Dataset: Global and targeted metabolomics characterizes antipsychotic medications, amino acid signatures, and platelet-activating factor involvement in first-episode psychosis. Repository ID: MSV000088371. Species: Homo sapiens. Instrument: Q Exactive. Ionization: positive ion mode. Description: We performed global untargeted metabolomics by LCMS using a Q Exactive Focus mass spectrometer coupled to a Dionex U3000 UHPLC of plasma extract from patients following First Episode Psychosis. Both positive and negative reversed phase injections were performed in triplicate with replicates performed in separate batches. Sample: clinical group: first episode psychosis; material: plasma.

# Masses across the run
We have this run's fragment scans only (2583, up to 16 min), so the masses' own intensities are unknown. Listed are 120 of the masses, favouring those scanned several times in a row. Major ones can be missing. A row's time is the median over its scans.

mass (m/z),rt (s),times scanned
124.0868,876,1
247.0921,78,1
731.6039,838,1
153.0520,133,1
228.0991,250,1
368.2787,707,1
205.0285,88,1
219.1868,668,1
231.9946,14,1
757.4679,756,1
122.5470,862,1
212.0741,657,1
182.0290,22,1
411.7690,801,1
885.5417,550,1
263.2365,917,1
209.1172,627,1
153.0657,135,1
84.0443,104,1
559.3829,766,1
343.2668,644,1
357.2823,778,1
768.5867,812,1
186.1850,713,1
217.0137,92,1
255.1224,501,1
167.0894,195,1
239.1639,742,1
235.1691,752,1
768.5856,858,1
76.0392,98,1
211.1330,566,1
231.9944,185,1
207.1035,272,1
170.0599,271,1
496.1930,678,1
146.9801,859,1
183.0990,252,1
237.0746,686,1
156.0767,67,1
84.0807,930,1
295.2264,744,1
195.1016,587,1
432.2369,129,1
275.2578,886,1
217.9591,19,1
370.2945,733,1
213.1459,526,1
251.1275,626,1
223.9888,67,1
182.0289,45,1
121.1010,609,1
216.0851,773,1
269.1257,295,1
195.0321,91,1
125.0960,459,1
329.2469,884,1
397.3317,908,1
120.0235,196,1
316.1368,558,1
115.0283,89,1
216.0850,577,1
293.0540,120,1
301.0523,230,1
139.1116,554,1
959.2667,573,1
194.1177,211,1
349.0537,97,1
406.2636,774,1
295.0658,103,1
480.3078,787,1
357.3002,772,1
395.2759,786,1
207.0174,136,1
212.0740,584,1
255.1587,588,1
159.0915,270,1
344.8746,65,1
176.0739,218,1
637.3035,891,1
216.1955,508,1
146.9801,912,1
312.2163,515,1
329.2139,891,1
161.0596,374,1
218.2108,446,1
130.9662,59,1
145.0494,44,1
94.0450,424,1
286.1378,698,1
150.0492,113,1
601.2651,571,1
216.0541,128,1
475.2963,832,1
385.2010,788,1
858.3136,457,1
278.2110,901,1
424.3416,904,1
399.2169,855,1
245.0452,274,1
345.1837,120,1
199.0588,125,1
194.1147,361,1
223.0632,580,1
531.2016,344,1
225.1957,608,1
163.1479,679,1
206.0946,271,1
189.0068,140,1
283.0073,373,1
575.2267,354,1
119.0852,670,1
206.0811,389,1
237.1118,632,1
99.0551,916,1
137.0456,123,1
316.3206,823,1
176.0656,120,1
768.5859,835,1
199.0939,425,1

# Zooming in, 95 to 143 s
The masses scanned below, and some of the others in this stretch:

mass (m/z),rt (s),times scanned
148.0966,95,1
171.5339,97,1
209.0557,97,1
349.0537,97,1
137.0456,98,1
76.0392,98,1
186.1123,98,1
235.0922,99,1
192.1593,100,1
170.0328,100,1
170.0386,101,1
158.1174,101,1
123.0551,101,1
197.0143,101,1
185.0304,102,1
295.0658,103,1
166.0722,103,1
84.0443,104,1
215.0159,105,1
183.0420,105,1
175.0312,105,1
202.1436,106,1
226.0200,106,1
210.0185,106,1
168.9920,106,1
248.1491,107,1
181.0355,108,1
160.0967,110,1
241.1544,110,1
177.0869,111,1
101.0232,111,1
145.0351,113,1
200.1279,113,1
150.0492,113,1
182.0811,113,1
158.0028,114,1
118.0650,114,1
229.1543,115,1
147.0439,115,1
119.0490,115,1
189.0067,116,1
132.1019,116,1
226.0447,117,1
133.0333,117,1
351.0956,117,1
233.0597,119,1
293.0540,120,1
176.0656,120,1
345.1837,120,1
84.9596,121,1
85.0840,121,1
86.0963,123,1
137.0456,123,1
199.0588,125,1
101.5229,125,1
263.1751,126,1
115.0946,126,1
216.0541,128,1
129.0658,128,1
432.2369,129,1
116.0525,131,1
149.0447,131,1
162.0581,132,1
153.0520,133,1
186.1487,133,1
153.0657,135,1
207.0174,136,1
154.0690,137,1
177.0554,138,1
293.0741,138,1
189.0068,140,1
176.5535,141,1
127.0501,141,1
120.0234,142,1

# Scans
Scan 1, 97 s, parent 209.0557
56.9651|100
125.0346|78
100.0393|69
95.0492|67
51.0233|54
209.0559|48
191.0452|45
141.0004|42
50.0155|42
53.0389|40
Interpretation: Ion formula probably C9H9N2O4+. This spectrum alone may not be enough to confirm it.
Peaks: 50.0155 C4H2+• | 51.0233 C4H3+ | 53.0389 C4H5+ | 95.0492 C6H7O+ | 100.0393 C4H6NO2+ | 125.0346 C5H5N2O2+ (loss of C4H4O2) | 191.0452 C9H7N2O3+ (loss of H2O) | 209.0559 C9H9N2O4+ precursor

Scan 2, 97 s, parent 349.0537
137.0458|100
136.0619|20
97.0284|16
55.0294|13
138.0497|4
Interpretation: [M+H]+ of C10H13N4O8P; best candidate, uncertain: Inosine-5'-monophosphate, O=c1nc[nH]c2c1ncn2C1OC(COP(=O)(O)O)C(O)C1O.
Possible structures for C10H13N4O8P [M+H]+ (probability): Inosine-5'-monophosphate, O=c1nc[nH]c2c1ncn2C1OC(COP(=O)(O)O)C(O)C1O, p=67% | something else, p=33%
Peaks: 55.0294 C2H3N2+ | 97.0284 C5H5O2+ | 137.0458 C5H5N4O+

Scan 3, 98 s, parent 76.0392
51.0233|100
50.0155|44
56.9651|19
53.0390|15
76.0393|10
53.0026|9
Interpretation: Composition C2H6NO2+; not identified further. Some main peaks are unassigned, so the spectrum may be mixed.

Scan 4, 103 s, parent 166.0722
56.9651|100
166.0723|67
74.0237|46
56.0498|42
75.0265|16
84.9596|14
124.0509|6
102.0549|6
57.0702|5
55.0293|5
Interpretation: Ion formula probably C6H8N5O+. This spectrum alone may not be enough to confirm it.

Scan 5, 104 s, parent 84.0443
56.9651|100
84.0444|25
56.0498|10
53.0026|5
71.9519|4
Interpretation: Ion formula probably C4H6NO+. A better scan would help confirm this. Some main peaks are unassigned, so the spectrum may be mixed.

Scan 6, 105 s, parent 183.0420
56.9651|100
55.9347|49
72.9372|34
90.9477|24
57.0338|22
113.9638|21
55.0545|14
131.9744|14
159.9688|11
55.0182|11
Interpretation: Probably not a sample metabolite as such: iron adduct ion, FeC3H15N2O3+.

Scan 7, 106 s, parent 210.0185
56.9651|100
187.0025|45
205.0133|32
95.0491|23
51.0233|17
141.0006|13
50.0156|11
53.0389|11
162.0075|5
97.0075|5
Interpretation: Low-mass fragments fit 53.0389 C4H5+, 51.0233 C4H3+. No confident formula. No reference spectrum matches.

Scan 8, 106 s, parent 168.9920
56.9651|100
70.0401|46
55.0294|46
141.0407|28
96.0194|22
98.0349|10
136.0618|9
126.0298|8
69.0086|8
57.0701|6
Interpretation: No confident formula. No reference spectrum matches.

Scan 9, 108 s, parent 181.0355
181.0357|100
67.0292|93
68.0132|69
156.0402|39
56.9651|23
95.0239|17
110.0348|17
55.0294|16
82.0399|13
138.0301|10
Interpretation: Ion C6H5N4O3+, likely [M+H]+ of C6H4N4O3; structure open.
Possible structures for C6H4N4O3 [M+H]+ (probability): Violapterin, Oc1cnc2c(O)nc(O)nc2n1, p=24% | O=c1cnc2[nH]c(=O)[nH]c(=O)c2[nH]1, p=6% | 3-methylpurine-2,6,8-trione, Cn1c(=O)[nH]c(=O)c2c1=NC(=O)N=2, p=3% | something else, p=67%
Peaks: 55.0294 C2H3N2+ | 67.0292 C3H3N2+ | 68.0132 C3H2NO+ | 82.0399 C3H4N3+ (loss of C3HNO3) | 95.0239 C4H3N2O+ (loss of C2H2N2O2) | 110.0348 C4H4N3O+ (loss of C2HNO2) | 138.0301 C5H4N3O2+ (loss of HNCO) | 181.0357 C6H5N4O3+ precursor

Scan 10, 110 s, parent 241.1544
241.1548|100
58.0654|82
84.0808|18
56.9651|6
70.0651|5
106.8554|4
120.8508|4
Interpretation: Ion formula probably C12H21N2O3+.
Peaks: 58.0654 C3H8N+ | 70.0651 C4H8N+ | 84.0808 C5H10N+ | 241.1548 C12H21N2O3+ precursor

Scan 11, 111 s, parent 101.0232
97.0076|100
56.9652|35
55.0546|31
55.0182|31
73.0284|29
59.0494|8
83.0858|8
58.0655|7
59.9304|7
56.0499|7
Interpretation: Composition C4H5O3+; not identified further. Some main peaks are unassigned, so the spectrum may be mixed.

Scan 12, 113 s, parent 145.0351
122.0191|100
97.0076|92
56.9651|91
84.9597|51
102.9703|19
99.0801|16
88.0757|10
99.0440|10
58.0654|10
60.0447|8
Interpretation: Low-mass fragments fit 99.0440 C5H7O2+. No confident formula. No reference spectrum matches.

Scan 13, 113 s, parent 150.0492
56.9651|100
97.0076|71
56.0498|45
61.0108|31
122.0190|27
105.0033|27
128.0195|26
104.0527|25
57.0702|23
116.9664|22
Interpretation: Neutral losses: C2H4 to 122.0190. No confident formula. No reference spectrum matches.

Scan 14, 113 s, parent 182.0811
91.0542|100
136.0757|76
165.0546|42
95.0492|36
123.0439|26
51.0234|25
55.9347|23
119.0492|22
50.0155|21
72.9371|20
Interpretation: Tentative: Tyrosine (C9H11NO3, [M+H]+), NC(Cc1ccc(O)cc1)C(=O)O, or a close isomer.
Peaks: 91.0542 C7H7+ (loss of C2H5NO3) | 95.0492 C6H7O+ (loss of C3H5NO2) | 119.0492 C8H7O+ (loss of CH5NO2) | 123.0439 C7H7O2+ (loss of C2H5NO) | 136.0757 C8H10NO+ (loss of CH2O2) | 165.0546 C9H9O3+ (loss of NH3)

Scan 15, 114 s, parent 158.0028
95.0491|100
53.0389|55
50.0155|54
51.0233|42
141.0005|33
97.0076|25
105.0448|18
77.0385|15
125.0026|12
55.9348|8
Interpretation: No confident formula. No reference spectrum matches.

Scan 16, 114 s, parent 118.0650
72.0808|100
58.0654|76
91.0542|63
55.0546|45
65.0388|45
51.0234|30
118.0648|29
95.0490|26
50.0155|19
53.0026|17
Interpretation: Composition C8H8N+; not identified further.

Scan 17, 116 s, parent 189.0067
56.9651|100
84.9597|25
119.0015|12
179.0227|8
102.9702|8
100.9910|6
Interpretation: Probably not a sample metabolite as such: calcium adduct ion, CaC5H9O5+.

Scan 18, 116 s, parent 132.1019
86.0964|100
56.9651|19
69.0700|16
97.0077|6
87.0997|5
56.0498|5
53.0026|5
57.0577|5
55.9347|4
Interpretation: Tentatively Isoleucine, CCC(C)C(N)C(=O)O or a related isomer (C6H13NO2, [M+H]+).
Peaks: 53.0026 C3HO+ | 56.0498 C3H6N+ (loss of C3H8O2) | 69.0700 C5H9+ (loss of CH5NO2) | 86.0964 C5H12N+ (loss of CH2O2)

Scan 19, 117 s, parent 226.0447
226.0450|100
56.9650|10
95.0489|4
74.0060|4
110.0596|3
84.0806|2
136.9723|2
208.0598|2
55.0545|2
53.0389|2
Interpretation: Comes out with scan 14, and the two masses fit one molecule, C9H11NO3, as [M+H]+ there and [M+2Na-H]+ here. Without that clue: No confident formula. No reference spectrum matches.

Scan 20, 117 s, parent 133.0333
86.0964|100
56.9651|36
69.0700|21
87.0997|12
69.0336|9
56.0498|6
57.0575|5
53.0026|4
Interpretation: Low-mass fragments fit 69.0700 C5H9+, 69.0336 C4H5O+. No confident formula. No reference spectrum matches.

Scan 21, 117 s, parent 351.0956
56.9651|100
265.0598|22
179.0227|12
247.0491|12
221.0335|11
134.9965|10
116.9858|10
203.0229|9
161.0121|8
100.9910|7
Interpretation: Probably not a sample metabolite as such: calcium adduct ion, CaC12H23O9+.

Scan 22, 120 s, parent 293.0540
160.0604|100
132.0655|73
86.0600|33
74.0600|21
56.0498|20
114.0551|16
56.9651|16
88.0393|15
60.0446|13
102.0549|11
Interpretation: Low-mass fragments fit 160.0604 C6H10NO4+, 132.0655 C5H10NO3+, 114.0551 C5H8NO2+, 102.0549 C4H8NO2+, 88.0393 C3H6NO2+, 86.0600 C4H8NO+, 74.0600 C3H8NO+, 60.0446 C2H6NO+, 56.0498 C3H6N+. No confident formula. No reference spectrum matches.

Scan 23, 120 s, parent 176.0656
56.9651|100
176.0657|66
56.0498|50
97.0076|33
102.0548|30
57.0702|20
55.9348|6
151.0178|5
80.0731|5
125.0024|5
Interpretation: Appears at about the same time as scan 18, and the two masses fit one molecule, C6H13NO2, as [M+H]+ there and [M+2Na-H]+ here. From this scan alone: Low-mass fragments fit 102.0548 C4H8NO2+. No confident formula. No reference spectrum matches.

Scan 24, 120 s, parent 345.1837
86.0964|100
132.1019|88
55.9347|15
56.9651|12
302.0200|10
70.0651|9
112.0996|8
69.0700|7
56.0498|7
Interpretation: Low-mass fragments fit 132.1019 C6H14NO2+, 86.0964 C5H12N+, 70.0651 C4H8N+, 69.0700 C5H9+, 56.0498 C3H6N+. Tentative formulas, best first: C16H29N2O4S+, score 0.48. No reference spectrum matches.

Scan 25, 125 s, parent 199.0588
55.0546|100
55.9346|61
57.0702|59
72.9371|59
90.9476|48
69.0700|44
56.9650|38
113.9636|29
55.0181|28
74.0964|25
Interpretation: Low-mass fragments fit 69.0700 C5H9+, 57.0702 C4H9+, 55.0546 C4H7+, 55.0181 C3H3O+. No confident formula. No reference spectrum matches.

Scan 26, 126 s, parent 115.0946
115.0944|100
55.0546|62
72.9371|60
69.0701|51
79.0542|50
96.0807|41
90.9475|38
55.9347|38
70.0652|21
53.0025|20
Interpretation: [M+H]+ of C6H11NO; best candidate, uncertain: Caprolactam, OC1=NCCCCC1. The selected precursor is its M+1 isotope peak.

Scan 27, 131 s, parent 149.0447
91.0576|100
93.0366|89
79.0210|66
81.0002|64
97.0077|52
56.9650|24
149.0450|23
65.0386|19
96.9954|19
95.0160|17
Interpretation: No confident formula. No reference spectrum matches.

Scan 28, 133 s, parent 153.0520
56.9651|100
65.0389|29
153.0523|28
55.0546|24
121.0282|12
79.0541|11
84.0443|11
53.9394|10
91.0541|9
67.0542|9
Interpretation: Low-mass fragments fit 84.0443 C4H6NO+, 67.0542 C5H7+, 55.0546 C4H7+. No confident formula. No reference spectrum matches.

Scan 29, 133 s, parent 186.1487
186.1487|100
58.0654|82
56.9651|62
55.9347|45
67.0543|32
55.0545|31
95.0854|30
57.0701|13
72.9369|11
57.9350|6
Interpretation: Ion formula probably C10H20NO2+.
Peaks: 55.0545 C4H7+ | 57.0701 C4H9+ | 58.0654 C3H8N+ | 67.0543 C5H7+ | 95.0854 C7H11+ (loss of C3H9NO2) | 186.1487 C10H20NO2+ precursor

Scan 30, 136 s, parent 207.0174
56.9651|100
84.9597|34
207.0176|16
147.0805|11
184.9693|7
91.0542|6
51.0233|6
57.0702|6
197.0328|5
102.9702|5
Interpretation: Probably not a sample metabolite as such: calcium adduct ion, CaC5H11O6+.

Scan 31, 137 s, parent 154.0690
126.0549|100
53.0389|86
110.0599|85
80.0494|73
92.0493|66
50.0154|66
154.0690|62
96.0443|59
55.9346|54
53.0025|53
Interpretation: Likely N1-Methyl-2-pyridone-5-carboxamide, Cn1cc(C(N)=O)ccc1=O (C7H8N2O2, [M+H]+). The selected precursor is its M+1 isotope peak.

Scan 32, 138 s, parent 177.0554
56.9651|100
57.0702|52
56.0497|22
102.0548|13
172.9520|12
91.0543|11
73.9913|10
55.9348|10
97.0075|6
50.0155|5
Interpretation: Neutral losses: C3H2O3 to 91.0543. Low-mass fragments fit 102.0548 C4H8NO2+, 91.0543 C7H7+, 56.0497 C3H6N+. No confident formula. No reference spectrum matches.

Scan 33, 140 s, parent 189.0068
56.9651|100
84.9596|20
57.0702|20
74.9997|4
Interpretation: Probably not a sample metabolite as such: calcium adduct ion, CaC5H9O5+.

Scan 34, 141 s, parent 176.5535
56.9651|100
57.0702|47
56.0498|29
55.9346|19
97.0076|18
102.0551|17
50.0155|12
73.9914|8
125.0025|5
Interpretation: No confident formula. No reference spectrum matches.

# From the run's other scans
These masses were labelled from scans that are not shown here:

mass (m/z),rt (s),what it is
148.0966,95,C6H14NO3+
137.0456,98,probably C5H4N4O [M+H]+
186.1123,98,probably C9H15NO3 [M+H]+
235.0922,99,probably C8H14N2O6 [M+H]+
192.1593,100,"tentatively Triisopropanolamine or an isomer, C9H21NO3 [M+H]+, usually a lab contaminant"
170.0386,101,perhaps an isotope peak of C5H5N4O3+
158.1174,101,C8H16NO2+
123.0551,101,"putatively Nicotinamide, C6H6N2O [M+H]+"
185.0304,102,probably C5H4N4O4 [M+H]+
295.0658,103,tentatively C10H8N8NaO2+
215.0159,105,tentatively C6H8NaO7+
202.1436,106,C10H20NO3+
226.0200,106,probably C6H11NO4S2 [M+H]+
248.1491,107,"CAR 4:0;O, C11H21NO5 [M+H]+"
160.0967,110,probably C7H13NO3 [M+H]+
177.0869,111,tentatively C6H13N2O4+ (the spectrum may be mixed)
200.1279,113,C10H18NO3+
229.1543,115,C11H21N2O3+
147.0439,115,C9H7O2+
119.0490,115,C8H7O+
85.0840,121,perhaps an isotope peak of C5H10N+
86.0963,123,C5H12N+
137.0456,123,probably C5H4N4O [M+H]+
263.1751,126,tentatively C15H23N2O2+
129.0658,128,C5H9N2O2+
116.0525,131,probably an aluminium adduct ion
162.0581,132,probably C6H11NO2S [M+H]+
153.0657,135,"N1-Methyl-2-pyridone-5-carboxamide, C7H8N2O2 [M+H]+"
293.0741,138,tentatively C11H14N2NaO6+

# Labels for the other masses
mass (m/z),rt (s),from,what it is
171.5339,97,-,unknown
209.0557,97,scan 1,tentatively C9H9N2O4+
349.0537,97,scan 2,"tentatively Inosine-5'-monophosphate, C10H13N4O8P [M+H]+"
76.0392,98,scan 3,probably C2H6NO2+ (the spectrum may be mixed)
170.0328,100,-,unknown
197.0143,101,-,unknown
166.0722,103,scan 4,tentatively C6H8N5O+
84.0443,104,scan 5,tentatively C4H6NO+ (the spectrum may be mixed)
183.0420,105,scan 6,probably an iron adduct ion
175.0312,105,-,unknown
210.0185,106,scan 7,unknown
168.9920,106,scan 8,unknown
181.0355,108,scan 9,probably C6H4N4O3 [M+H]+
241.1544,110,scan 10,tentatively C12H21N2O3+
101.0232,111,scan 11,probably C4H5O3+ (the spectrum may be mixed)
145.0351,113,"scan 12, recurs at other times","unknown (perhaps background, or a peak's tail)"
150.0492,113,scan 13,unknown
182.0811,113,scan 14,"tentatively Tyrosine or an isomer, C9H11NO3 [M+H]+"
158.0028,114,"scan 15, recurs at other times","unknown (perhaps background, or a peak's tail)"
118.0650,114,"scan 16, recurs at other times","probably C8H8N+ (perhaps background, or a peak's tail)"
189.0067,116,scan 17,probably a calcium adduct ion
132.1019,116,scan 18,"tentatively Isoleucine or an isomer, C6H13NO2 [M+H]+"
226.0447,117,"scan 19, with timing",probably [M+2Na-H]+ of the molecule that gives 182.0811 (tentatively Tyrosine or an isomer)
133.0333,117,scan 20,unknown
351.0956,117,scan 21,probably a calcium adduct ion
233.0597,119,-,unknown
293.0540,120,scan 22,unknown
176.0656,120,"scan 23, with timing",probably [M+2Na-H]+ of the molecule that gives 132.1019 (tentatively Isoleucine or an isomer)
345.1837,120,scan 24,unknown
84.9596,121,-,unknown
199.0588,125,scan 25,unknown
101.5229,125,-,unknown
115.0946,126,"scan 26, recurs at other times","perhaps an isotope peak of C6H12NO+ (perhaps background, or a peak's tail)"
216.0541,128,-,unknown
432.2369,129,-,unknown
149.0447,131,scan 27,unknown
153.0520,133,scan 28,unknown
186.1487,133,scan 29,tentatively C10H20NO2+
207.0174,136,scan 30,probably a calcium adduct ion
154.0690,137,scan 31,perhaps an isotope peak of C7H9N2O2+
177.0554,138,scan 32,unknown
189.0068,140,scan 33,probably a calcium adduct ion
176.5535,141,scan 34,unknown
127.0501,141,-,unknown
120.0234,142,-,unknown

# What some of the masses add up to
- At 113 s, 2 masses probably come from one molecule, tentatively Tyrosine or an isomer (C9H11NO3): 182.0811 [M+H]+ and 226.0447 [M+2Na-H]+.
- At 116 s, 2 masses probably come from one molecule, tentatively Isoleucine or an isomer (C6H13NO2): 132.1019 [M+H]+ and 176.0656 [M+2Na-H]+.